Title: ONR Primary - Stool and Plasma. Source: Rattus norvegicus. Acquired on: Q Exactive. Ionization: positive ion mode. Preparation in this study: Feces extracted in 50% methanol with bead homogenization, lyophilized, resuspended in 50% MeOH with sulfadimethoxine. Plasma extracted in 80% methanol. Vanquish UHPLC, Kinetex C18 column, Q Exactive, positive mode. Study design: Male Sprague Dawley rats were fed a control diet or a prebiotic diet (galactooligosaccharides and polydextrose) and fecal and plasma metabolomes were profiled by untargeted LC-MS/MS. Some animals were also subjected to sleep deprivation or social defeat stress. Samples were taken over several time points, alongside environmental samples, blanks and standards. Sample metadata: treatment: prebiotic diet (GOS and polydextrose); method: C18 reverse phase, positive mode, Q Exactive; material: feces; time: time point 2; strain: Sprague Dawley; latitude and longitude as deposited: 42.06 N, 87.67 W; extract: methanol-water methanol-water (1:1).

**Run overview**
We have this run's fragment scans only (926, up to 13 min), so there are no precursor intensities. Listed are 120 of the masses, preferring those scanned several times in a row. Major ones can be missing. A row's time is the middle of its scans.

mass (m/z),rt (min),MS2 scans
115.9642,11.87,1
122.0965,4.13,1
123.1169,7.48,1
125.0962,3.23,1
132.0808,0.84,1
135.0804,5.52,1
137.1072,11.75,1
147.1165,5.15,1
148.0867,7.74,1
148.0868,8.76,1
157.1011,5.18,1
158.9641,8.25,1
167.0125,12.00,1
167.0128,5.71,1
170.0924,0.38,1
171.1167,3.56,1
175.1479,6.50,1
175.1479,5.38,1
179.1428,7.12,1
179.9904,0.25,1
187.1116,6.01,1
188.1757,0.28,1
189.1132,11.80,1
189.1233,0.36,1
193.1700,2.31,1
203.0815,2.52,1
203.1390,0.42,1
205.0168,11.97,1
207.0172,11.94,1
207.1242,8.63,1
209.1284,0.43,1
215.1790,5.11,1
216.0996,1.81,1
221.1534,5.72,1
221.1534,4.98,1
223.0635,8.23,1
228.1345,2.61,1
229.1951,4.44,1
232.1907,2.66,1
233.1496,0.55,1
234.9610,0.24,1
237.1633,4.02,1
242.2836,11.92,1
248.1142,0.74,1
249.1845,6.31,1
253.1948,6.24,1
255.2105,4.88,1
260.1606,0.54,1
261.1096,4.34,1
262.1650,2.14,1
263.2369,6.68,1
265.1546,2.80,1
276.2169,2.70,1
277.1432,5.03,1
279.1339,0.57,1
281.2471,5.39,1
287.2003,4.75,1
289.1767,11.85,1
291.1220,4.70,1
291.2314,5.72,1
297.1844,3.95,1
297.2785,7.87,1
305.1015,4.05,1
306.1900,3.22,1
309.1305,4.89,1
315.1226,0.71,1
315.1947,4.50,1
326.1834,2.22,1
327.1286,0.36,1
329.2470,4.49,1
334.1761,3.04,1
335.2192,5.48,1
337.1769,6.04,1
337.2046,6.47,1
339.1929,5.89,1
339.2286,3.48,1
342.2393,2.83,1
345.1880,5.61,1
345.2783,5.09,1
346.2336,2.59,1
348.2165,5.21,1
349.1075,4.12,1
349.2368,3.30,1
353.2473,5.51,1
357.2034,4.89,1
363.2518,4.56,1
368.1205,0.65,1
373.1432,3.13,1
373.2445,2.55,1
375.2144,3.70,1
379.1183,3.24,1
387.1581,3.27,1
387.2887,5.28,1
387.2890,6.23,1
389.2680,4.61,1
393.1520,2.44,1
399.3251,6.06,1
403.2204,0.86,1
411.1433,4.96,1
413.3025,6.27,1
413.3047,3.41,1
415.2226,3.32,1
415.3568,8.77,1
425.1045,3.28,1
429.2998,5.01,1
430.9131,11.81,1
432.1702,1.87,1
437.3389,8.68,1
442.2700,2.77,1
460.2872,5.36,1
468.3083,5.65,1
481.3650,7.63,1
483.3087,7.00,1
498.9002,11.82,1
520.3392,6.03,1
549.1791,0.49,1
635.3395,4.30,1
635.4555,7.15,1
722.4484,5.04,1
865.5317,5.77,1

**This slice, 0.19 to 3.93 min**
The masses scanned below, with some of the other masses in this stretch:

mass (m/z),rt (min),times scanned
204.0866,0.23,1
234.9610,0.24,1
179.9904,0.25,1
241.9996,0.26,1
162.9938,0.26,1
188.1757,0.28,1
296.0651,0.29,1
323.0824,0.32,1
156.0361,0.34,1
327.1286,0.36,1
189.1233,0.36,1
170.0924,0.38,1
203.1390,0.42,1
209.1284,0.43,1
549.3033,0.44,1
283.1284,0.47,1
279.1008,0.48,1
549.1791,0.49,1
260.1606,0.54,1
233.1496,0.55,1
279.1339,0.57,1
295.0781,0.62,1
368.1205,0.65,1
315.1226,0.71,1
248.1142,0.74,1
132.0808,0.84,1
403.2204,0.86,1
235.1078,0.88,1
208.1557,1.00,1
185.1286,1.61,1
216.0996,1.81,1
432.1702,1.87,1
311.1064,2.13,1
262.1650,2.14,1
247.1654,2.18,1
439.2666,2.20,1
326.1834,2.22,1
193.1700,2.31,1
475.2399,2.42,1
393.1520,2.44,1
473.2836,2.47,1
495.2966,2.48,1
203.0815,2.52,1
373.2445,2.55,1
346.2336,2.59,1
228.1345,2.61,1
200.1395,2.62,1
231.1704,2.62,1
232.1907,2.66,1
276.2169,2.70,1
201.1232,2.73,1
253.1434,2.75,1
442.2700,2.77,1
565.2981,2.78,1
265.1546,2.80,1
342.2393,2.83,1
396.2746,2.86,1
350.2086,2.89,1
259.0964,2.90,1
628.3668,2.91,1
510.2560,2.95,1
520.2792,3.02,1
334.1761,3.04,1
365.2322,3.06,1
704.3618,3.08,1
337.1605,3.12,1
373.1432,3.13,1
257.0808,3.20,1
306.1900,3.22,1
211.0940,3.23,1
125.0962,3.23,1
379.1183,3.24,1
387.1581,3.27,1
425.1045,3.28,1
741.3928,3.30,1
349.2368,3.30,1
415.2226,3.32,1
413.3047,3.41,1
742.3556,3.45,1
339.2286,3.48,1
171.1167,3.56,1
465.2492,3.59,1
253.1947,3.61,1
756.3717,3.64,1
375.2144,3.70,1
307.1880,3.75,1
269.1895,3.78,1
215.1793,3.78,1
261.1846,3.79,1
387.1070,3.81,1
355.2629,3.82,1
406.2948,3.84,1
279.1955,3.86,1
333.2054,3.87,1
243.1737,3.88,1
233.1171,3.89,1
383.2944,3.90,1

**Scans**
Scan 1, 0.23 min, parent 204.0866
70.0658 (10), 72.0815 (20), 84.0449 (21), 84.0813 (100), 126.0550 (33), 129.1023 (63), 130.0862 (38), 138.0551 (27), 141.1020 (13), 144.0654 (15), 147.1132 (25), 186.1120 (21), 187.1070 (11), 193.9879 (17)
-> Composition C8H14NO5+; not identified further.
Peak formulas, by exact mass: 144.0654 = C6H10NO3+ loss of C2H4O2; 138.0551 = C7H8NO2+; 130.0862 = C6H12NO2+ loss of C2H2O3; 126.0550 = C6H8NO2+ loss of C2H6O3; 84.0813 = C5H10N+; 84.0449 = C4H6NO+; 72.0815 = C4H10N+; 70.0658 = C4H8N+

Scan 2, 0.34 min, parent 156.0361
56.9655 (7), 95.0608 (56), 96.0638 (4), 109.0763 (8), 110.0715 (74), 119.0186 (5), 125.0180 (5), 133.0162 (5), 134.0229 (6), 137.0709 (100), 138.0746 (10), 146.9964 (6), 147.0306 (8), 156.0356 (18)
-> Low-mass fragments fit 95.0608 C5H7N2+. No formula scored well. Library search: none.

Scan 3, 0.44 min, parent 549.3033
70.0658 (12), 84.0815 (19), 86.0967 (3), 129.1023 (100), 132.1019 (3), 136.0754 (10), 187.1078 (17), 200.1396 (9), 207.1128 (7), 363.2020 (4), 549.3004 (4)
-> [M+H]+ of C26H40N6O7; a weak lead is CC(NC(=O)C1CCCN1C(=O)C(CCCCN)NC(=O)C(C)NC(=O)C(N)Cc1ccc(O)cc1)C(=O)O or something close to it. Likely class: Polypeptides.
Peak formulas, by exact mass: 549.3004 = C26H41N6O7+ (precursor); 363.2020 = C18H27N4O4+; 207.1128 = C11H15N2O2+; 200.1396 = C9H18N3O2+; 187.1078 = C8H15N2O3+; 136.0754 = C8H10NO+; 129.1023 = C6H13N2O+; 84.0815 = C5H10N+; 70.0658 = C4H8N+

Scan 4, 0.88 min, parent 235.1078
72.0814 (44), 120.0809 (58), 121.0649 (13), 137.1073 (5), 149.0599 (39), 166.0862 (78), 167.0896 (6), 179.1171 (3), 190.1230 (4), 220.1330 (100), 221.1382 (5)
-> Likely formula C12H14N2O3 ([M+H]+, ion C12H15N2O3+). This scan alone may not settle the call.
Ranked candidates: CYCLO(-PHE-SER), O=C1NC(Cc2ccccc2)C(=O)NC1CO as [M+H]+, p=44%; Ser-phe, NC(CO)C(=O)NC(Cc1ccccc1)C(=O)O as [M+H-H2O]+, p=4%; other, p=52%
Peak formulas, by exact mass: 166.0862 = C9H12NO2+ loss of C3H3NO; 149.0599 = C9H9O2+ loss of C3H6N2O; 137.1073 = C8H13N2+ loss of C4H2O3; 121.0649 = C8H9O+; 120.0809 = C8H10N+; 72.0814 = C4H10N+

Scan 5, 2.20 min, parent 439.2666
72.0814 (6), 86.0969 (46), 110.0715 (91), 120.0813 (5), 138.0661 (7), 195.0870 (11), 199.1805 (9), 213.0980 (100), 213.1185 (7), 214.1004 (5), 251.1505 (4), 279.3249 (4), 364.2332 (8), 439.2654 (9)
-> Likely formula C20H34N6O5 ([M+H]+, ion C20H35N6O5+). Likely class: Polypeptides.
Ranked candidates for C20H34N6O5 [M+H]+: CCC(C)C(N)C(=O)NC(C(=O)NC(Cc1cnc[nH]1)C(=O)NCC(=O)O)C(C)CC (in silico), p=4%; CCC(C)C(NC(=O)C(N)CC(C)C)C(=O)NC(Cc1cnc[nH]1)C(=O)NCC(=O)O (in silico), p=3%; CC(C)CC(N)C(=O)NC(CC(C)C)C(=O)NC(Cc1cnc[nH]1)C(=O)NCC(=O)O (in silico), p=3%; CCC(C)C(N)C(=O)NC(CC(C)C)C(=O)NC(Cc1cnc[nH]1)C(=O)NCC(=O)O (in silico), p=3%; other, p=87%
Peak formulas, by exact mass: 439.2654 = C20H35N6O5+ (precursor); 251.1505 = C12H19N4O2+; 213.0980 = C8H13N4O3+; 199.1805 = C11H23N2O+; 195.0870 = C8H11N4O2+; 138.0661 = C6H8N3O+; 120.0813 = C8H10N+; 110.0715 = C5H8N3+; 86.0969 = C5H12N+; 72.0814 = C4H10N+

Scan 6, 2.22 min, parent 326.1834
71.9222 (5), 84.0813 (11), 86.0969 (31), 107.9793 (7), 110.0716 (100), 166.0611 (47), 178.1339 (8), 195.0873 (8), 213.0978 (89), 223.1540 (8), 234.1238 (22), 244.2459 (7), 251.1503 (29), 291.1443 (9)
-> Likely formula C14H23N5O4 ([M+H]+, ion C14H24N5O4+).
Ranked candidates for C14H23N5O4 [M+H]+: CC(C)CC(N)C(=O)NC(Cc1cnc[nH]1)C(=O)NCC(=O)O, p=13%; CCC(C)C(N)C(=O)NC(Cc1cnc[nH]1)C(=O)NCC(=O)O, p=12%; other, p=75%
Peak formulas, by exact mass: 291.1443 = C14H19N4O3+ loss of H2O + NH3; 251.1503 = C12H19N4O2+ loss of C2H5NO2; 234.1238 = C12H16N3O2+ loss of C2H8N2O2; 213.0978 = C8H13N4O3+; 195.0873 = C8H11N4O2+; 178.1339 = C10H16N3+; 166.0611 = C7H8N3O2+; 110.0716 = C5H8N3+; 86.0969 = C5H12N+; 84.0813 = C5H10N+

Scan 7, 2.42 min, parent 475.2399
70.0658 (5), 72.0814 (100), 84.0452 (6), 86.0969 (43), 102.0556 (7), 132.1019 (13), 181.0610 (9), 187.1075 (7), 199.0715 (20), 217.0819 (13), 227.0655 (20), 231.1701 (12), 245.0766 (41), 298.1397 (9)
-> Likely formula C20H34N4O9 ([M+H]+, ion C20H35N4O9+).
Peak formulas, by exact mass: 298.1397 = C13H20N3O5+; 245.0766 = C9H13N2O6+; 231.1701 = C11H23N2O3+; 227.0655 = C9H11N2O5+; 217.0819 = C8H13N2O5+; 199.0715 = C8H11N2O4+; 187.1075 = C8H15N2O3+; 181.0610 = C8H9N2O3+; 132.1019 = C6H14NO2+; 102.0556 = C4H8NO2+; 86.0969 = C5H12N+; 84.0452 = C4H6NO+; 72.0814 = C4H10N+; 70.0658 = C4H8N+

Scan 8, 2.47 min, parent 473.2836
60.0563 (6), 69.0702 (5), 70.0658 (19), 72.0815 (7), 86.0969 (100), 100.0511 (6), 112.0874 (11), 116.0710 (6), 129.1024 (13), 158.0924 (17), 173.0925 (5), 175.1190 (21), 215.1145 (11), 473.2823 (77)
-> Low-mass fragments fit 173.0925 C7H13N2O3+, 158.0924 C6H12N3O2+, 129.1024 C6H13N2O+, 116.0710 C5H10NO2+, 112.0874 C5H10N3+, 86.0969 C5H12N+, 72.0815 C4H10N+, 70.0658 C4H8N+, 69.0702 C5H9+. Possible markers: 86.0969 (leucine or isoleucine immonium), 70.0658 (proline immonium). No formula scored well. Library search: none.

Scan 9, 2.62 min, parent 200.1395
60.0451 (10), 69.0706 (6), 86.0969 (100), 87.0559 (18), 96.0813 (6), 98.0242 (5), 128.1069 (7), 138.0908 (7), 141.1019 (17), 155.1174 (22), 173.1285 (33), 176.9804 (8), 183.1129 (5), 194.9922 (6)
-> Composition C9H18N3O2+; not identified further. Likely class: Carboxylic acids and derivatives.
Peak formulas, by exact mass: 183.1129 = C9H15N2O2+ loss of NH3; 173.1285 = C8H17N2O2+ loss of HCN; 155.1174 = C8H15N2O+ loss of CH3NO; 141.1019 = C7H13N2O+ loss of C2H5NO; 138.0908 = C8H12NO+ loss of CH6N2O; 128.1069 = C7H14NO+ loss of C2H4N2O; 98.0242 = C4H4NO2+; 96.0813 = C6H10N+; 87.0559 = C3H7N2O+; 86.0969 = C5H12N+; 69.0706 = C5H9+; 60.0451 = C2H6NO+

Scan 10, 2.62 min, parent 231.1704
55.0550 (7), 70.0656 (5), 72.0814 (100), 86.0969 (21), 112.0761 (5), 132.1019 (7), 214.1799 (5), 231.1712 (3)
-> Likely formula C11H22N2O3 ([M+H]+, ion C11H23N2O3+). Likely class: Carboxylic acids and derivatives.
Ranked candidates for C11H22N2O3 [M+H]+: Valylleucine, CC(C)CC(NC(=O)C(N)C(C)C)C(=O)O, p=8%; ValylIsoleucine, CCC(C)C(NC(=O)C(N)C(C)C)C(=O)O, p=5%; other, p=87%
Peak formulas, by exact mass: 231.1712 = C11H23N2O3+ (precursor); 132.1019 = C6H14NO2+ loss of C5H9NO; 112.0761 = C6H10NO+; 86.0969 = C5H12N+; 72.0814 = C4H10N+; 70.0656 = C4H8N+; 55.0550 = C4H7+

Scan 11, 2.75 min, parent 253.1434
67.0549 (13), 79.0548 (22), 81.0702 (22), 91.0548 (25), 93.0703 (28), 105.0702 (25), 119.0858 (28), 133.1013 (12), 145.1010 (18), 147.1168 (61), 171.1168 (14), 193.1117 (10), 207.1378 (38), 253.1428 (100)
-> Likely formula C14H20O4 ([M+H]+, ion C14H21O4+).
Peak formulas, by exact mass: 253.1428 = C14H21O4+ (precursor); 207.1378 = C13H19O2+ loss of CH2O2; 171.1168 = C13H15+; 147.1168 = C11H15+; 145.1010 = C11H13+; 133.1013 = C10H13+; 119.0858 = C9H11+; 105.0702 = C8H9+; 93.0703 = C7H9+; 91.0548 = C7H7+; 81.0702 = C6H9+; 79.0548 = C6H7+; 67.0549 = C5H7+

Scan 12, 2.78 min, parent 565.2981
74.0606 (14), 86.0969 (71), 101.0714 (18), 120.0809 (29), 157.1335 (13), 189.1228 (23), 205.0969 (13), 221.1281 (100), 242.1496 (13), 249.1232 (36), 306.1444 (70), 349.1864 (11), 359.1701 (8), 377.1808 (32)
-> Likely formula C26H40N6O8 ([M+H]+, ion C26H41N6O8+). Likely class: Polypeptides.
Peak formulas, by exact mass: 377.1808 = C18H25N4O5+; 359.1701 = C17H27O8+; 306.1444 = C15H20N3O4+; 249.1232 = C13H17N2O3+; 242.1496 = C11H20N3O3+; 221.1281 = C12H17N2O2+; 205.0969 = C11H13N2O2+; 189.1228 = C8H17N2O3+; 157.1335 = C8H17N2O+; 120.0809 = C8H10N+; 101.0714 = C4H9N2O+; 86.0969 = C5H12N+; 74.0606 = C3H8NO+

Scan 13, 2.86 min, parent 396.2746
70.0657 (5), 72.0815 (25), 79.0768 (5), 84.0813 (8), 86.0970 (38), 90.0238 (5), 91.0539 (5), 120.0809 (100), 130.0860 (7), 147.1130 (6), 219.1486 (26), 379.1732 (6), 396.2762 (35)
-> Composition C22H38NO5+; not identified further.
Peak formulas, by exact mass: 396.2762 = C22H38NO5+ (precursor); 130.0860 = C6H12NO2+; 120.0809 = C8H10N+; 91.0539 = C7H7+; 86.0970 = C5H12N+; 84.0813 = C5H10N+; 72.0815 = C4H10N+; 70.0657 = C4H8N+

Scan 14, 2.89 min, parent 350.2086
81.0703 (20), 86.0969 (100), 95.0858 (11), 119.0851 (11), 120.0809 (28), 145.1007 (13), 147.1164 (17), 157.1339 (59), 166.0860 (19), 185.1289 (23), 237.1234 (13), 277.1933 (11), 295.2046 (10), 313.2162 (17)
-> Likely formula C18H27N3O4 ([M+H]+, ion C18H28N3O4+). Likely class: Polypeptides.
Peak formulas, by exact mass: 237.1234 = C12H17N2O3+; 185.1289 = C9H17N2O2+; 166.0860 = C9H12NO2+; 157.1339 = C8H17N2O+; 147.1164 = C11H15+; 145.1007 = C11H13+; 120.0809 = C8H10N+; 119.0851 = C9H11+; 95.0858 = C7H11+; 86.0969 = C5H12N+; 81.0703 = C6H9+

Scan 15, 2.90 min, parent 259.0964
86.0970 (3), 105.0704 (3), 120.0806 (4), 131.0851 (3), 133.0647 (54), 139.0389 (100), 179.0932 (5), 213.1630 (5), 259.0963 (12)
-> Composition C15H15O4+; not identified further.
Peak formulas, by exact mass: 259.0963 = C15H15O4+ (precursor); 139.0389 = C7H7O3+; 133.0647 = C9H9O+

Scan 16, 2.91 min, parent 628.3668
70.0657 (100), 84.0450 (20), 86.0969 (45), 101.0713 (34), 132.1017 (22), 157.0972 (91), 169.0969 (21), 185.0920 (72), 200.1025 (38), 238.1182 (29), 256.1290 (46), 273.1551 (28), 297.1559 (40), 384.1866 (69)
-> Likely formula C28H49N7O9 ([M+H]+, ion C28H50N7O9+). Likely class: Polypeptides.
Peak formulas, by exact mass: 384.1866 = C16H26N5O6+; 297.1559 = C13H21N4O4+; 273.1551 = C11H21N4O4+; 256.1290 = C11H18N3O4+; 238.1182 = C11H16N3O3+; 200.1025 = C8H14N3O3+; 185.0920 = C8H13N2O3+; 169.0969 = C8H13N2O2+; 157.0972 = C7H13N2O2+; 132.1017 = C6H14NO2+; 101.0713 = C4H9N2O+; 86.0969 = C5H12N+; 84.0450 = C4H6NO+; 70.0657 = C4H8N+

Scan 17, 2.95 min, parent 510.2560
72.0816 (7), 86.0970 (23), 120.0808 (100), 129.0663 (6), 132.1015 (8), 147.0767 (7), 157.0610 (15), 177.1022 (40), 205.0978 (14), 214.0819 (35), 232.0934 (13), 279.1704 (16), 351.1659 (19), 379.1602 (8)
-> Tentative composition C23H36N5O8+.
Ranked candidates for C23H35N5O8 [M+H]+: CC(C)CC(NC(=O)C(CO)NC(=O)CNC(=O)C(Cc1ccccc1)NC(=O)C(N)CO)C(=O)O, p=13%; other, p=87%
Peak formulas, by exact mass: 379.1602 = C17H23N4O6+; 351.1659 = C16H23N4O5+; 279.1704 = C15H23N2O3+; 232.0934 = C8H14N3O5+; 214.0819 = C8H12N3O4+; 205.0978 = C11H13N2O2+; 177.1022 = C10H13N2O+; 157.0610 = C6H9N2O3+; 147.0767 = C5H11N2O3+; 132.1015 = C6H14NO2+; 129.0663 = C5H9N2O2+; 120.0808 = C8H10N+; 86.0970 = C5H12N+; 72.0816 = C4H10N+

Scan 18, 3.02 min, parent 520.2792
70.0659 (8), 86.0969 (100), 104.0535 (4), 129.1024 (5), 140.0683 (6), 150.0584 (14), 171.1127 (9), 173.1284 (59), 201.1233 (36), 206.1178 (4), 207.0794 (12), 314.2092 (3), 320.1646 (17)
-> Likely formula C22H41N5O7S ([M+H]+, ion C22H42N5O7S+). Likely class: Polypeptides.
Peak formulas, by exact mass: 320.1646 = C13H26N3O4S+; 207.0794 = C7H15N2O3S+; 206.1178 = C12H16NO2+; 201.1233 = C9H17N2O3+; 173.1284 = C8H17N2O2+; 171.1127 = C8H15N2O2+; 150.0584 = C5H12NO2S+; 129.1024 = C6H13N2O+; 86.0969 = C5H12N+; 70.0659 = C4H8N+

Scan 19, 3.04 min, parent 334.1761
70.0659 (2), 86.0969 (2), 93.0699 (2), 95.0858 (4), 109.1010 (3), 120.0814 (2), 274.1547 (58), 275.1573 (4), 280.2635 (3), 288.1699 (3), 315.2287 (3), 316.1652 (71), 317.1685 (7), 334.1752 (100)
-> Tentative composition C17H24N3O4+.
Peak formulas, by exact mass: 334.1752 = C17H24N3O4+ (precursor); 316.1652 = C17H22N3O3+ loss of H2O; 288.1699 = C16H22N3O2+ loss of CH2O2; 274.1547 = C15H20N3O2+ loss of C2H4O2; 95.0858 = C7H11+

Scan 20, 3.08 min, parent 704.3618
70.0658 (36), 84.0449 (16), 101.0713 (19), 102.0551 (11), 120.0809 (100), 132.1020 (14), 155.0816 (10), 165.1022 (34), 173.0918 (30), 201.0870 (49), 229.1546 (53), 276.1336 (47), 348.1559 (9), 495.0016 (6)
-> Likely formula C33H49N7O10 ([M+H]+, ion C33H50N7O10+). Likely class: Polypeptides.
Peak formulas, by exact mass: 276.1336 = C14H18N3O3+; 229.1546 = C11H21N2O3+; 201.0870 = C8H13N2O4+; 173.0918 = C7H13N2O3+; 165.1022 = C9H13N2O+; 155.0816 = C7H11N2O2+; 132.1020 = C6H14NO2+; 120.0809 = C8H10N+; 102.0551 = C4H8NO2+; 101.0713 = C4H9N2O+; 84.0449 = C4H6NO+; 70.0658 = C4H8N+

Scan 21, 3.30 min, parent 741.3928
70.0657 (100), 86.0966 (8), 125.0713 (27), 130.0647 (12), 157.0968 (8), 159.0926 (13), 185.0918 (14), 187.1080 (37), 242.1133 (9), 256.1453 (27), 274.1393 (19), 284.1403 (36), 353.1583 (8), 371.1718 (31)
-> Likely formula C36H52N8O9 ([M+H]+, ion C36H53N8O9+). Likely class: Polypeptides.
Peak formulas, by exact mass: 284.1403 = C16H18N3O2+; 274.1393 = C11H20N3O5+; 256.1453 = C15H18N3O+; 242.1133 = C10H16N3O4+; 187.1080 = C8H15N2O3+; 185.0918 = C8H13N2O3+; 159.0926 = C10H11N2+; 157.0968 = C7H13N2O2+; 130.0647 = C9H8N+; 125.0713 = C6H9N2O+; 86.0966 = C5H12N+; 70.0657 = C4H8N+

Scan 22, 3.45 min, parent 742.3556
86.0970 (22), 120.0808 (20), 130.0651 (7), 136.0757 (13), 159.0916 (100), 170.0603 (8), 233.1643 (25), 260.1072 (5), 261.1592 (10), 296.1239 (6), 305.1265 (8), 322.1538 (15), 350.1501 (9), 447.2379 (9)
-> Likely formula C39H47N7O8 ([M+H]+, ion C39H48N7O8+).
Peak formulas, by exact mass: 350.1501 = C20H20N3O3+; 296.1239 = C13H18N3O5+; 261.1592 = C15H21N2O2+; 260.1072 = C18H14NO+; 233.1643 = C14H21N2O+; 170.0603 = C11H8NO+; 159.0916 = C10H11N2+; 136.0757 = C8H10NO+; 130.0651 = C9H8N+; 120.0808 = C8H10N+; 86.0970 = C5H12N+

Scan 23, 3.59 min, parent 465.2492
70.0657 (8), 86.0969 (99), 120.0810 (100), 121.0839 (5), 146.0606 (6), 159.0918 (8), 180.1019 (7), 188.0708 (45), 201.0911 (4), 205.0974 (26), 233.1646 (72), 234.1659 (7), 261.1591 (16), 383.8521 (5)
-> Likely formula C26H32N4O4 ([M+H]+, ion C26H33N4O4+).
Peak formulas, by exact mass: 261.1591 = C15H21N2O2+; 233.1646 = C14H21N2O+; 205.0974 = C11H13N2O2+; 201.0911 = C13H13O2+; 188.0708 = C11H10NO2+; 180.1019 = C10H14NO2+; 159.0918 = C10H11N2+; 146.0606 = C9H8NO+; 120.0810 = C8H10N+; 86.0969 = C5H12N+; 70.0657 = C4H8N+

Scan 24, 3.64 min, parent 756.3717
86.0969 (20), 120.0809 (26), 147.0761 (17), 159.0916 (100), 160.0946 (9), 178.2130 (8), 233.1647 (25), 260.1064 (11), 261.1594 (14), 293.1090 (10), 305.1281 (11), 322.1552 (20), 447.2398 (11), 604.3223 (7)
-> Tentative composition C40H50N7O8+.
Peak formulas, by exact mass: 322.1552 = C19H20N3O2+; 305.1281 = C19H17N2O2+; 293.1090 = C9H17N4O7+; 261.1594 = C15H21N2O2+; 260.1064 = C18H14NO+; 233.1647 = C14H21N2O+; 159.0916 = C10H11N2+; 147.0761 = C5H11N2O3+; 120.0809 = C8H10N+; 86.0969 = C5H12N+

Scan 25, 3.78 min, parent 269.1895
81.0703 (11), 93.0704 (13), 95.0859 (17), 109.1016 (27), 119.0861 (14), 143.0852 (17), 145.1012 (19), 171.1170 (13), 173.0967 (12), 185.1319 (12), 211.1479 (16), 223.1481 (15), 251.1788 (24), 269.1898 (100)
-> Composition C19H25O+; not identified further.
Peak formulas, by exact mass: 269.1898 = C19H25O+ (precursor); 251.1788 = C19H23+ loss of H2O; 223.1481 = C17H19+ loss of C2H6O; 211.1479 = C16H19+ loss of C3H6O; 185.1319 = C14H17+ loss of C5H8O; 173.0967 = C12H13O+ loss of C7H12; 171.1170 = C13H15+ loss of C6H10O; 145.1012 = C11H13+; 143.0852 = C11H11+; 119.0861 = C9H11+; 109.1016 = C8H13+; 95.0859 = C7H11+; 93.0704 = C7H9+; 81.0703 = C6H9+

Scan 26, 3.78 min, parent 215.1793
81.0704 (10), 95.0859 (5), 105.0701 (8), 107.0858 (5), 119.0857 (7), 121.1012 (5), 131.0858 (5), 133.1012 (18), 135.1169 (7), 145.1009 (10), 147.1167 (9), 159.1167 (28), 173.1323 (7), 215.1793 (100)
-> Composition C16H23+; not identified further.
Peak formulas, by exact mass: 215.1793 = C16H23+ (precursor); 173.1323 = C13H17+ loss of C3H6; 159.1167 = C12H15+ loss of C4H8; 147.1167 = C11H15+ loss of C5H8; 145.1009 = C11H13+ loss of C5H10; 135.1169 = C10H15+ loss of C6H8; 133.1012 = C10H13+ loss of C6H10; 131.0858 = C10H11+ loss of C6H12; 121.1012 = C9H13+ loss of C7H10; 119.0857 = C9H11+ loss of C7H12; 107.0858 = C8H11+; 105.0701 = C8H9+; 95.0859 = C7H11+; 81.0704 = C6H9+

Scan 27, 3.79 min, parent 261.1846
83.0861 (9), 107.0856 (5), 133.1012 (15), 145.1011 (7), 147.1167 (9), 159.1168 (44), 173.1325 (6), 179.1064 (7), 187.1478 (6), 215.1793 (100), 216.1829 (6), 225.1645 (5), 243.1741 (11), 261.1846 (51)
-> Level 3: related to the [M+H]+ ion of (5xi,9xi,13alpha)-Pimara-7,15-dien-18-oic acid, C=CC1(C)CCC2C(=CCC3C(C)(C(=O)O)CCCC23C)C1, with -C3H6 (-42.0470 Da). So [M+H]+ of C17H24O2. The scaffold is a hypothesis.
Peak formulas, by exact mass: 261.1846 = C17H25O2+ (precursor); 243.1741 = C17H23O+ loss of H2O; 225.1645 = C17H21+ loss of 2 H2O; 215.1793 = C16H23+ loss of CH2O2; 187.1478 = C14H19+ loss of C3H6O2; 179.1064 = C11H15O2+ loss of C6H10; 173.1325 = C13H17+ loss of C4H8O2; 159.1168 = C12H15+; 147.1167 = C11H15+; 145.1011 = C11H13+; 133.1012 = C10H13+; 107.0856 = C8H11+; 83.0861 = C6H11+

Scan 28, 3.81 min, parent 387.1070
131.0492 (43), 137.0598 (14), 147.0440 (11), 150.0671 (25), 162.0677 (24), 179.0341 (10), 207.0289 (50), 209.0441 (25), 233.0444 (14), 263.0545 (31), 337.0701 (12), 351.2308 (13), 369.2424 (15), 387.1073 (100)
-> Formula C20H18O8 ([M+H]+), rings plus double bonds: 12. No structure assigned.
Peak formulas, by exact mass: 387.1073 = C20H19O8+ (precursor); 337.0701 = C19H13O6+; 263.0545 = C13H11O6+; 233.0444 = C12H9O5+; 209.0441 = C10H9O5+; 207.0289 = C10H7O5+; 179.0341 = C9H7O4+; 162.0677 = C10H10O2+•; 150.0671 = C9H10O2+•; 147.0440 = C9H7O2+; 137.0598 = C8H9O2+; 131.0492 = C9H7O+

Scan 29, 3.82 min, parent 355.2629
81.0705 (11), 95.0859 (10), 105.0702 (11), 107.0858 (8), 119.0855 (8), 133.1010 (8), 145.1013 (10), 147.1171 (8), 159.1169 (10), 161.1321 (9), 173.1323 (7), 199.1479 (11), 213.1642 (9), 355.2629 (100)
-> Composition C24H35O2+; not identified further. Likely class: Steroids and steroid derivatives.
Peak formulas, by exact mass: 355.2629 = C24H35O2+ (precursor); 213.1642 = C16H21+; 199.1479 = C15H19+; 173.1323 = C13H17+; 161.1321 = C12H17+; 159.1169 = C12H15+; 147.1171 = C11H15+; 145.1013 = C11H13+; 133.1010 = C10H13+; 119.0855 = C9H11+; 107.0858 = C8H11+; 105.0702 = C8H9+; 95.0859 = C7H11+; 81.0705 = C6H9+

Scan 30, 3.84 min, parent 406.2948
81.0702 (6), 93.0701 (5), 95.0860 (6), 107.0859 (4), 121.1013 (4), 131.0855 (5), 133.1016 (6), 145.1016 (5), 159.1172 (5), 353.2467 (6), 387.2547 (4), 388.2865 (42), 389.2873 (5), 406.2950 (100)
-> Composition C24H40NO4+; not identified further. Likely class: Steroids and steroid derivatives.
Peak formulas, by exact mass: 406.2950 = C24H40NO4+ (precursor); 388.2865 = C24H38NO3+ loss of H2O; 353.2467 = C24H33O2+ loss of 2 H2O + NH3; 159.1172 = C12H15+; 145.1016 = C11H13+; 133.1016 = C10H13+; 131.0855 = C10H11+; 121.1013 = C9H13+; 107.0859 = C8H11+; 95.0860 = C7H11+; 93.0701 = C7H9+; 81.0702 = C6H9+

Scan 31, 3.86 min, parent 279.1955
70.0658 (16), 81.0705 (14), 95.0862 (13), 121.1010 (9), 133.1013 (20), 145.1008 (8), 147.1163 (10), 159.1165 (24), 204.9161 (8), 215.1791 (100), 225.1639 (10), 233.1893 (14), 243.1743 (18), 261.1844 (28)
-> The ion is best explained as C17H27O3+.
Peak formulas, by exact mass: 261.1844 = C17H25O2+ loss of H2O; 243.1743 = C17H23O+ loss of 2 H2O; 233.1893 = C16H25O+ loss of CH2O2; 225.1639 = C17H21+ loss of 3 H2O; 215.1791 = C16H23+ loss of CH2O2 + H2O; 159.1165 = C12H15+; 147.1163 = C11H15+; 145.1008 = C11H13+; 133.1013 = C10H13+; 121.1010 = C9H13+; 95.0862 = C7H11+; 81.0705 = C6H9+

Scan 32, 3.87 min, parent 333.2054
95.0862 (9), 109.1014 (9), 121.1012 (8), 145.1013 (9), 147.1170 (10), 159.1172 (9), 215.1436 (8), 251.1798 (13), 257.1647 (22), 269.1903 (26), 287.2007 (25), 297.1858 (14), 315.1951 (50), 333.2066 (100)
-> Likely formula C20H28O4 ([M+H]+, ion C20H29O4+).
Ranked candidates for C20H28O4 [M+H]+: C=C1C(=O)C23CCC4C(C)(C(=O)O)CCCC4(C)C2C(O)CC1C3, p=6%; C=C1C(=O)C23CCC4C(C)(C(=O)O)CCCC4(C)C2CCC1(O)C3, p=5%; CC1(C(=O)O)CCCC2(C)C1CCC13CC(CCC12)C1(CO1)C3=O, p=4%; other, p=85%
Peak formulas, by exact mass: 333.2066 = C20H29O4+ (precursor); 315.1951 = C20H27O3+ loss of H2O; 297.1858 = C20H25O2+ loss of 2 H2O; 287.2007 = C19H27O2+ loss of CH2O2; 269.1903 = C19H25O+ loss of CH2O2 + H2O; 251.1798 = C19H23+; 215.1436 = C15H19O+; 159.1172 = C12H15+; 147.1170 = C11H15+; 145.1013 = C11H13+; 121.1012 = C9H13+; 109.1014 = C8H13+; 95.0862 = C7H11+

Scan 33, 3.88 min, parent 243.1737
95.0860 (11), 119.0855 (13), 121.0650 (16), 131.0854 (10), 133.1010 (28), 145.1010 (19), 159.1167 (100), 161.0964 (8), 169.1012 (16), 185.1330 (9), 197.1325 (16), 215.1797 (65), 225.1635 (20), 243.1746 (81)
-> Composition C17H23O+; not identified further.
Peak formulas, by exact mass: 243.1746 = C17H23O+ (precursor); 225.1635 = C17H21+ loss of H2O; 215.1797 = C16H23+ loss of CO; 197.1325 = C15H17+ loss of C2H6O; 185.1330 = C14H17+ loss of C3H6O; 169.1012 = C13H13+ loss of C4H10O; 161.0964 = C11H13O+ loss of C6H10; 159.1167 = C12H15+ loss of C5H8O; 145.1010 = C11H13+ loss of C6H10O; 133.1010 = C10H13+; 131.0854 = C10H11+; 121.0650 = C8H9O+; 119.0855 = C9H11+; 95.0860 = C7H11+

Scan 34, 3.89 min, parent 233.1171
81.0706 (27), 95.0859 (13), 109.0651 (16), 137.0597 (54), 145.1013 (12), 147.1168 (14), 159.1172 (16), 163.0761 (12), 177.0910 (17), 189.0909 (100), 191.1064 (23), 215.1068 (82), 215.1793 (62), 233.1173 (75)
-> Composition C14H17O3+; not identified further.
Ranked candidates for C14H18O4 [M+H-H2O]+: delta-CEHC, Cc1cc(O)cc2c1OC(C)(CCC(=O)O)CC2, p=15%; other, p=85%
Peak formulas, by exact mass: 233.1173 = C14H17O3+ (precursor); 215.1068 = C14H15O2+ loss of H2O; 191.1064 = C12H15O2+ loss of C2H2O; 189.0909 = C12H13O2+ loss of C2H4O; 177.0910 = C11H13O2+ loss of C3H4O; 163.0761 = C10H11O2+ loss of C4H6O; 159.1172 = C12H15+ loss of C2H2O3; 147.1168 = C11H15+ loss of C3H2O3; 145.1013 = C11H13+ loss of C3H4O3; 137.0597 = C8H9O2+ loss of C6H8O; 109.0651 = C7H9O+; 95.0859 = C7H11+; 81.0706 = C6H9+

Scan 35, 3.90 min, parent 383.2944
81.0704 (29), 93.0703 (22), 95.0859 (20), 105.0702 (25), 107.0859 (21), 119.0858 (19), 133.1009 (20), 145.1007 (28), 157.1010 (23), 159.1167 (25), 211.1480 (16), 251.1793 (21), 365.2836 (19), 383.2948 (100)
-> Composition C26H39O2+; not identified further. Likely class: Steroids and steroid derivatives.
Peak formulas, by exact mass: 383.2948 = C26H39O2+ (precursor); 365.2836 = C26H37O+ loss of H2O; 251.1793 = C19H23+; 211.1480 = C16H19+; 159.1167 = C12H15+; 157.1010 = C12H13+; 145.1007 = C11H13+; 133.1009 = C10H13+; 119.0858 = C9H11+; 107.0859 = C8H11+; 105.0702 = C8H9+; 95.0859 = C7H11+; 93.0703 = C7H9+; 81.0704 = C6H9+

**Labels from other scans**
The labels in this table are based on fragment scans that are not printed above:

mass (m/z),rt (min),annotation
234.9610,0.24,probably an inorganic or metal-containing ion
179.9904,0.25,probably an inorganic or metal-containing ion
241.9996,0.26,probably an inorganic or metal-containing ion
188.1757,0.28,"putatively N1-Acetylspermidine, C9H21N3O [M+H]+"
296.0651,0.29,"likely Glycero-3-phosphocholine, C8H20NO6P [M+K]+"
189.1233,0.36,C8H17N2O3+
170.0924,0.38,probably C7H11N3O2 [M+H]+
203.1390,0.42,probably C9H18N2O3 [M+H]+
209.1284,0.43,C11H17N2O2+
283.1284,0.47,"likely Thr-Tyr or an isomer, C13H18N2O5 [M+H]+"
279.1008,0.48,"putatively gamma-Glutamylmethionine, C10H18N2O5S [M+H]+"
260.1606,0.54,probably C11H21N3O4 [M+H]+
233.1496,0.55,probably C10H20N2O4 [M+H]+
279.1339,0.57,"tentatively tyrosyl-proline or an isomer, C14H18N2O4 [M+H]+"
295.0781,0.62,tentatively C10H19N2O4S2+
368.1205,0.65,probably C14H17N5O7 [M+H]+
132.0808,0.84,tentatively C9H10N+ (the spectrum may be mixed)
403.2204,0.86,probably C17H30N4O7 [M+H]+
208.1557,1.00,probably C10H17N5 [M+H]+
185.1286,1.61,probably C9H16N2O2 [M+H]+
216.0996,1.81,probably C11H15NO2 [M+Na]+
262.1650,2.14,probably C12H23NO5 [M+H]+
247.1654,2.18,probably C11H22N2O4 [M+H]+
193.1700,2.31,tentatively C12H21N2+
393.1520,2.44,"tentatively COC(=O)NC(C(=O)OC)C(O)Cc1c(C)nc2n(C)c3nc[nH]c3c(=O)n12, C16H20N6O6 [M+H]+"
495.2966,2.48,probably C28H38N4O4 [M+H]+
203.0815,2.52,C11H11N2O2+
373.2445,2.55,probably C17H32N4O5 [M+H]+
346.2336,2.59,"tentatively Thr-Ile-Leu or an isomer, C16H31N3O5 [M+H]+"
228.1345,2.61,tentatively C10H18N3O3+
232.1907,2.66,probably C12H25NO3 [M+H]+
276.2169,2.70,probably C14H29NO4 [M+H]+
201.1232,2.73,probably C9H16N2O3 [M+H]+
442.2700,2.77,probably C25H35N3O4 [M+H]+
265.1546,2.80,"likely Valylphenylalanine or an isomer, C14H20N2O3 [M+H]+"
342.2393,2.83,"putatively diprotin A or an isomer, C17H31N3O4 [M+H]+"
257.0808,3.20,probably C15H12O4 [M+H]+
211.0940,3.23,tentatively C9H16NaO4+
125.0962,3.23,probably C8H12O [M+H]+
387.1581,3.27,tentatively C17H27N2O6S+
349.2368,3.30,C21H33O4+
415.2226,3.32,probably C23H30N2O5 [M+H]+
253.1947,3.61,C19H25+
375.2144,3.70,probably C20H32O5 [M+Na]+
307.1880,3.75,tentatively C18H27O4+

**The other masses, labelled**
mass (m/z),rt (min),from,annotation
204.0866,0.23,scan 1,C8H14NO5+
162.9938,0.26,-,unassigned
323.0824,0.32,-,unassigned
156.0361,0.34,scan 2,unassigned
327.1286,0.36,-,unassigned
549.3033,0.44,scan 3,"tentatively CC(NC(=O)C1CCCN1C(=O)C(CCCCN)NC(=O)C(C)NC(=O)C(N)Cc1ccc(O)cc1)C(=O)O or an isomer, C26H40N6O7 [M+H]+"
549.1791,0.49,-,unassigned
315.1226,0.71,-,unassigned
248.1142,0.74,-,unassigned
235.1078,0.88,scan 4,probably C12H14N2O3 [M+H]+
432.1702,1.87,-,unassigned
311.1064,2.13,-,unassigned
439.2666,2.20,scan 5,probably C20H34N6O5 [M+H]+
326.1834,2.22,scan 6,probably C14H23N5O4 [M+H]+
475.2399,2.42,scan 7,probably C20H34N4O9 [M+H]+
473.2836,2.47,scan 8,unassigned
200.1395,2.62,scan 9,C9H18N3O2+
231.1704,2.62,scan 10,probably C11H22N2O3 [M+H]+
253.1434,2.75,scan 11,probably C14H20O4 [M+H]+
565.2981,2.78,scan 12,probably C26H40N6O8 [M+H]+
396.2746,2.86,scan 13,C22H38NO5+
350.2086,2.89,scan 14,probably C18H27N3O4 [M+H]+
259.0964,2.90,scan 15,C15H15O4+
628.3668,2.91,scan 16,probably C28H49N7O9 [M+H]+
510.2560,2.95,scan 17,tentatively C23H36N5O8+
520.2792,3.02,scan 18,probably C22H41N5O7S [M+H]+
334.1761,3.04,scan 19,tentatively C17H24N3O4+
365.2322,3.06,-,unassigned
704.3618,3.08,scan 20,probably C33H49N7O10 [M+H]+
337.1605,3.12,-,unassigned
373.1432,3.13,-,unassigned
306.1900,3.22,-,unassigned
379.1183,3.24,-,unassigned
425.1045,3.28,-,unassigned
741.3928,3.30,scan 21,probably C36H52N8O9 [M+H]+
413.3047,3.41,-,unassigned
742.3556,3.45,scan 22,probably C39H47N7O8 [M+H]+
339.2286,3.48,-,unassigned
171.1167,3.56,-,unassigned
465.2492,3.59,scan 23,probably C26H32N4O4 [M+H]+
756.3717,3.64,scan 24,tentatively C40H50N7O8+
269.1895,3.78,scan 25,C19H25O+
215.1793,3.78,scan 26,C16H23+
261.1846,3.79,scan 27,probably C17H24O2 [M+H]+
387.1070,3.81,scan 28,probably C20H18O8 [M+H]+
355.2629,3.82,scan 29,C24H35O2+
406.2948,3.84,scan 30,C24H40NO4+
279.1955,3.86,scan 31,C17H27O3+
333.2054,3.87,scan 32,probably C20H28O4 [M+H]+
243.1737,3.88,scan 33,C17H23O+
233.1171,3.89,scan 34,C14H17O3+
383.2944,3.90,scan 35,C26H39O2+